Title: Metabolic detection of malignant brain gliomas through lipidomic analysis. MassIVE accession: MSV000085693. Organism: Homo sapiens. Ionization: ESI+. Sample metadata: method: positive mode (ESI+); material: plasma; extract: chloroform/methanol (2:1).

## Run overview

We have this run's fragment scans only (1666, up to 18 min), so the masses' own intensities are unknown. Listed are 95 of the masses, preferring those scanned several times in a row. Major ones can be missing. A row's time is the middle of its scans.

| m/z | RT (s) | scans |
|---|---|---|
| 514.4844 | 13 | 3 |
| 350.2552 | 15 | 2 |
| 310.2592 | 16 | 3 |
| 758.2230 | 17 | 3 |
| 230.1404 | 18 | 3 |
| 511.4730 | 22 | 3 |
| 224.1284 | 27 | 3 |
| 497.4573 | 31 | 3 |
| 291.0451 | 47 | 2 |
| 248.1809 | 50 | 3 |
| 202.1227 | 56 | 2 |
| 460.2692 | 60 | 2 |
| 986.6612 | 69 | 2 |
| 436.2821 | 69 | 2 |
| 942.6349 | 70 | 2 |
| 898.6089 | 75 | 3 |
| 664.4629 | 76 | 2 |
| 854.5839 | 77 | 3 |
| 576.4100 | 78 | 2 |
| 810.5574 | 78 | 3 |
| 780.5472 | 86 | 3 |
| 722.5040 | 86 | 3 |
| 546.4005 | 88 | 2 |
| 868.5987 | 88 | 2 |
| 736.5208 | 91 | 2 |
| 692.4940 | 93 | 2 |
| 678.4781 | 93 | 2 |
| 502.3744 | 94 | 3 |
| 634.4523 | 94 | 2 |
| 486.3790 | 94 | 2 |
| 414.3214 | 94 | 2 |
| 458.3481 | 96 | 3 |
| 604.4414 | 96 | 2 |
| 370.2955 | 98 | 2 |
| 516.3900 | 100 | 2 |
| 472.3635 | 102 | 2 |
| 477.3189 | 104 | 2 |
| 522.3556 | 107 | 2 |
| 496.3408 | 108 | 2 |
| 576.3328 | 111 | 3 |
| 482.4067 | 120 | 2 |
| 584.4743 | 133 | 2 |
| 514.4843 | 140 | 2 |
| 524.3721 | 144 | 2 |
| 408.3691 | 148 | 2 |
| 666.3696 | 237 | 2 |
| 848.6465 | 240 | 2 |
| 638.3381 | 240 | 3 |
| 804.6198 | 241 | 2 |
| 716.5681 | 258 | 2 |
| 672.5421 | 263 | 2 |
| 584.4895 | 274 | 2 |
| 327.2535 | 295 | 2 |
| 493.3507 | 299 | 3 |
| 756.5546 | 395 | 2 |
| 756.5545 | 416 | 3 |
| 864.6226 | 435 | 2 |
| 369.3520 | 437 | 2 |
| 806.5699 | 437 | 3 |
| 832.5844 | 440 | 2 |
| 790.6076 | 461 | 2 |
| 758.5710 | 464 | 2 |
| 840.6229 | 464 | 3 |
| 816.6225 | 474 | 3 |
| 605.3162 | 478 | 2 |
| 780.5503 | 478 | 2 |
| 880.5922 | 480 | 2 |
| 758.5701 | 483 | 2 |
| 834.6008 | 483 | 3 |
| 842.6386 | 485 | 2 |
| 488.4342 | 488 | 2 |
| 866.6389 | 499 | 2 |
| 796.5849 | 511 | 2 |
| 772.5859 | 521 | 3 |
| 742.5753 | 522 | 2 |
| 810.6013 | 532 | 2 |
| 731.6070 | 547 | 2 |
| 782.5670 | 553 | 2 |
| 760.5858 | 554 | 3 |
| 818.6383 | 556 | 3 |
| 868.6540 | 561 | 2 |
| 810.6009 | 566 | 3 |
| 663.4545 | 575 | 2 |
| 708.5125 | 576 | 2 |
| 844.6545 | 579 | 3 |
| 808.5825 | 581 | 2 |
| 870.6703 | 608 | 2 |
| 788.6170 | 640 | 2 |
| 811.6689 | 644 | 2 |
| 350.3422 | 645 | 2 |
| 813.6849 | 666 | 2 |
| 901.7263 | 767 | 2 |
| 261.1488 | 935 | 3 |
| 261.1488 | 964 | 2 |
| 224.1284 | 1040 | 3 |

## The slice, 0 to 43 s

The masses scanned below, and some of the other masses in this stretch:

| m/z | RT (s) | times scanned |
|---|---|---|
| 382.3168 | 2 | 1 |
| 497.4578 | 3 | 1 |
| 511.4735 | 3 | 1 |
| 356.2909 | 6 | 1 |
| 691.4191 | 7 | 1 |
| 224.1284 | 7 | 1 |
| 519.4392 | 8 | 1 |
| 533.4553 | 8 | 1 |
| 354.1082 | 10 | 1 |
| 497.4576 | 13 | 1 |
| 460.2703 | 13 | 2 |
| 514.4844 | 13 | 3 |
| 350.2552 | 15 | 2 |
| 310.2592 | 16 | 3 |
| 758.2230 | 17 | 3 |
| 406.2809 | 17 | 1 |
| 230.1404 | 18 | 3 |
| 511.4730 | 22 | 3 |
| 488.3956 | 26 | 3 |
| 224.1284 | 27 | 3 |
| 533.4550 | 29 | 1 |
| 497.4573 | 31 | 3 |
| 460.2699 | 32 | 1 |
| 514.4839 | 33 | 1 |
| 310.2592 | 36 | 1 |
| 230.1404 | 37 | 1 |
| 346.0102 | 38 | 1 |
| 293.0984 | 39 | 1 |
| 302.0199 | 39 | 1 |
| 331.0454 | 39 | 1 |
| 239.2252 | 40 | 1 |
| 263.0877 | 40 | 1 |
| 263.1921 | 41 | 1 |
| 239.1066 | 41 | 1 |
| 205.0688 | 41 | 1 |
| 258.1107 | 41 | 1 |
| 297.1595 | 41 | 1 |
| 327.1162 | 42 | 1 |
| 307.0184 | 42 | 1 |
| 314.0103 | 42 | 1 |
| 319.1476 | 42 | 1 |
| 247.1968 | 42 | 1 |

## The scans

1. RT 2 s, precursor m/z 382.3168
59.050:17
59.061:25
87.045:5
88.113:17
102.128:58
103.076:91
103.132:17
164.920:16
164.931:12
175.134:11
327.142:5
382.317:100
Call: Small ions: 103.076 C5H11O2+, 102.128 C6H16N+, 88.113 C5H14N+, 87.045 C4H7O2+.

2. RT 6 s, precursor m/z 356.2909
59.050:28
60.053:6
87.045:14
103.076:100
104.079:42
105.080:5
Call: Small ions: 103.076 C5H11O2+, 87.045 C4H7O2+.

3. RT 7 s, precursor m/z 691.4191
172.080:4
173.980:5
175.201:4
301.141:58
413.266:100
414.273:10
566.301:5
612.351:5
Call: Best ion formula, uncertain: C40H60NaO8+. A better scan would help confirm this.

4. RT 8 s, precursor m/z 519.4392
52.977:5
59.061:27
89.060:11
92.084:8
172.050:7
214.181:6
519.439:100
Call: Ion formula C31H60NaO4+; adduct and structure open. This ion alone may not settle the call.

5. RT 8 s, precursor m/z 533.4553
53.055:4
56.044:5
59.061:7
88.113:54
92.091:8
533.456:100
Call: Ion formula C32H62NaO4+; adduct and structure open. This ion alone may not settle the call.

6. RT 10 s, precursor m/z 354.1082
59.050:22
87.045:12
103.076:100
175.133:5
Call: Small ions: 103.076 C5H11O2+, 87.045 C4H7O2+.

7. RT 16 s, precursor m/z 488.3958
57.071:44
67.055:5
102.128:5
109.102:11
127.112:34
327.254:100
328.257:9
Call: Best ion formula, uncertain: C27H54NO6+.
Peaks: 57.071 C4H9+; 67.055 C5H7+; 109.102 C8H13+; 127.112 C8H15O+; 327.254 C19H35O4+

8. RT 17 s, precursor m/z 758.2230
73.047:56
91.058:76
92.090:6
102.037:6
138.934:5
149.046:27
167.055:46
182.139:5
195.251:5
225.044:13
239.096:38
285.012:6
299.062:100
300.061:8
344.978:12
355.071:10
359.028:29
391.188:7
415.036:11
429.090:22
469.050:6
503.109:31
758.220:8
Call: Reads as siloxane background ion.

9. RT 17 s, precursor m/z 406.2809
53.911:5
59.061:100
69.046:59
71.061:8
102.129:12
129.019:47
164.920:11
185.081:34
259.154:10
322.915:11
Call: Best ion formula, uncertain: C20H40NO7+. This spectrum alone may not be enough to confirm it. Much of the strong signal is not assigned to this ion.

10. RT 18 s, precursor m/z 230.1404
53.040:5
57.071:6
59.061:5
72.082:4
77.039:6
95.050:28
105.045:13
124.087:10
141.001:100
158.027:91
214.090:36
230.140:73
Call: Best ion formula, uncertain: C12H16N5+. This spectrum alone may not be enough to confirm it. Much of the strong signal is not assigned to this ion.

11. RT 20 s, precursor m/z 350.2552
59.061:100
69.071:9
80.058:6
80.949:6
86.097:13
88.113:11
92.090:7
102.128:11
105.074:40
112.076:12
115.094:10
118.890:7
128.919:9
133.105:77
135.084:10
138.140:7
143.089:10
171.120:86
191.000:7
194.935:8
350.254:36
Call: Small ions: 112.076 C6H10NO+, 102.128 C6H16N+, 88.113 C5H14N+, 86.097 C5H12N+, 69.071 C5H9+.

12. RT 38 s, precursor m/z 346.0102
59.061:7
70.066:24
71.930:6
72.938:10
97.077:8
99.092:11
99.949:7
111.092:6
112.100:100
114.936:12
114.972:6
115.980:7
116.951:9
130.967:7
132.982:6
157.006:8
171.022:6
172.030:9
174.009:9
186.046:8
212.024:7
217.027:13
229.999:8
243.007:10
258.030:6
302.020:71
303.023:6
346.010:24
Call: Small ions: 111.092 C6H11N2+, 99.092 C5H11N2+, 97.077 C5H9N2+, 70.066 C4H8N+.

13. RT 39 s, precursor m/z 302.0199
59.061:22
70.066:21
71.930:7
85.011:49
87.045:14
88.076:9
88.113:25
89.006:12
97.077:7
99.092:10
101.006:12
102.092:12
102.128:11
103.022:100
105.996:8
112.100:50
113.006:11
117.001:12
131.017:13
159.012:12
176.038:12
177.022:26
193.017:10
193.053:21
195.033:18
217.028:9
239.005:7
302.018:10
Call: Small ions: 99.092 C5H11N2+, 97.077 C5H9N2+, 88.113 C5H14N+, 88.076 C4H10NO+, 87.045 C4H7O2+, 70.066 C4H8N+.

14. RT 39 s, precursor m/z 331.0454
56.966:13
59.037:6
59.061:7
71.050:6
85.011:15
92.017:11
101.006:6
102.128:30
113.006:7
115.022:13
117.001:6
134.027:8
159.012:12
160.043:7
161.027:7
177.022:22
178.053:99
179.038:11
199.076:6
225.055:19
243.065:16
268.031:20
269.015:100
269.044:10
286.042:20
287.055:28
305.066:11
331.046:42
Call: Small ions: 102.128 C6H16N+, 71.050 C4H7O+, 59.061 C2H7N2+.

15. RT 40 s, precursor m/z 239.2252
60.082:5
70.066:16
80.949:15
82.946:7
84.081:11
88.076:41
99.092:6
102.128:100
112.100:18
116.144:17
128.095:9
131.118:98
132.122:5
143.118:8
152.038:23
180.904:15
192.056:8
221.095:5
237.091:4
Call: Small ions: 116.144 C7H18N+, 102.128 C6H16N+, 99.092 C5H11N2+, 84.081 C5H10N+, 70.066 C4H8N+, 60.082 C3H10N+.

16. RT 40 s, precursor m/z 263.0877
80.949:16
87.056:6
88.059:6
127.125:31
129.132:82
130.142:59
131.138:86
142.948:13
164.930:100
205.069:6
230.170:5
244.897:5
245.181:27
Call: Ion formula C9H15N2O7+; adduct and structure open. A better scan would help confirm this. Much of the strong signal is not assigned to this ion.

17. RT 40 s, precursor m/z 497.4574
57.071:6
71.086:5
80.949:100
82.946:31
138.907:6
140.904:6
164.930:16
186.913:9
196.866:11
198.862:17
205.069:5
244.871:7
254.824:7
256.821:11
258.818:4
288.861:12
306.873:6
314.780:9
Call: Ion formula C31H61O4+; adduct and structure open. A better scan would help confirm this. Much of the strong signal is not assigned to this ion.

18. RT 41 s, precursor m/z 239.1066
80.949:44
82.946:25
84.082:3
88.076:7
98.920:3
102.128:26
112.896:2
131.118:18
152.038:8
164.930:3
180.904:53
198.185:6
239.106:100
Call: Ion formula C8H19N2O4S+; adduct and structure open.

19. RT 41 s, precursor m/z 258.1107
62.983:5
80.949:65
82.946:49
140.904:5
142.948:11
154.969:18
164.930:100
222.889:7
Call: Reads as inorganic or metal-containing ion.

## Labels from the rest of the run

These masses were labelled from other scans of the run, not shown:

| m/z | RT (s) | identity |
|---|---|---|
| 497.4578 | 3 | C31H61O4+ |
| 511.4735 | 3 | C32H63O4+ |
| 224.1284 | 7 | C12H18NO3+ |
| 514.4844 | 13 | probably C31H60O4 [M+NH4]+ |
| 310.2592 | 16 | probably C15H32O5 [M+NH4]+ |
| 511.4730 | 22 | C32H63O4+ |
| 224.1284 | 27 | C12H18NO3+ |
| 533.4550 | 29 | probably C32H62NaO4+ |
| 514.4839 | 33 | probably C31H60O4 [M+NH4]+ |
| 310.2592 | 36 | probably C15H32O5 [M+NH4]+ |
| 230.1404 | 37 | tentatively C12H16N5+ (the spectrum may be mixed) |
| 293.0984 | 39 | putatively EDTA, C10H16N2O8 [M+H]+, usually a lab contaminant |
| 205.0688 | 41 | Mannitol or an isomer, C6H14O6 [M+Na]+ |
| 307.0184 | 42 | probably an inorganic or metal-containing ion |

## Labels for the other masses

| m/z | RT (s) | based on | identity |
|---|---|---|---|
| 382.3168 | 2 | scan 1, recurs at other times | unknown (perhaps background, or a peak's tail) |
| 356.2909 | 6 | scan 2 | unknown |
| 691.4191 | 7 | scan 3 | tentatively C40H60NaO8+ |
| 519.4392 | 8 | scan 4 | probably C31H60NaO4+ |
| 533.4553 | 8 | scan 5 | probably C32H62NaO4+ |
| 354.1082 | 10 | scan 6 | unknown |
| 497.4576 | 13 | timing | probably [M+H]+ of the molecule that gives 514.4844 (C31H60O4) |
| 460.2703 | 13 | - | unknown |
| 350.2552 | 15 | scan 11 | unknown |
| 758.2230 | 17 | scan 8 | probably a siloxane background ion |
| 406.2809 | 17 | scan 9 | tentatively C20H40NO7+ (the spectrum may be mixed) |
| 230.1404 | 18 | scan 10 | tentatively C12H16N5+ (the spectrum may be mixed) |
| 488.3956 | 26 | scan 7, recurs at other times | tentatively C27H54NO6+ (perhaps background, or a peak's tail) |
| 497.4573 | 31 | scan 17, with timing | probably [M+H]+ of the molecule that gives 514.4839 (C31H60O4) |
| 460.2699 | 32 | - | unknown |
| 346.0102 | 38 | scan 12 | unknown |
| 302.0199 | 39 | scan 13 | unknown |
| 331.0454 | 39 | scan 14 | unknown |
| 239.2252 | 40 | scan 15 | unknown |
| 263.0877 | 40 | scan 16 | probably C9H15N2O7+ (the spectrum may be mixed) |
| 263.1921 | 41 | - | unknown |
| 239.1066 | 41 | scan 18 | probably C8H19N2O4S+ |
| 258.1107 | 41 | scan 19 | probably an inorganic or metal-containing ion |
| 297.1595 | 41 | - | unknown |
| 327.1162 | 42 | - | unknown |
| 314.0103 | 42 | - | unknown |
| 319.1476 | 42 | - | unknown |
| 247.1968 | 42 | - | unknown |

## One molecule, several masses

- At 13 s, 2 masses probably come from one molecule, C31H60O4: 514.4844 [M+NH4]+ and 497.4576 [M+H]+.
- At 33 s, 2 masses probably come from one molecule, C31H60O4: 514.4839 [M+NH4]+ and 497.4573 [M+H]+.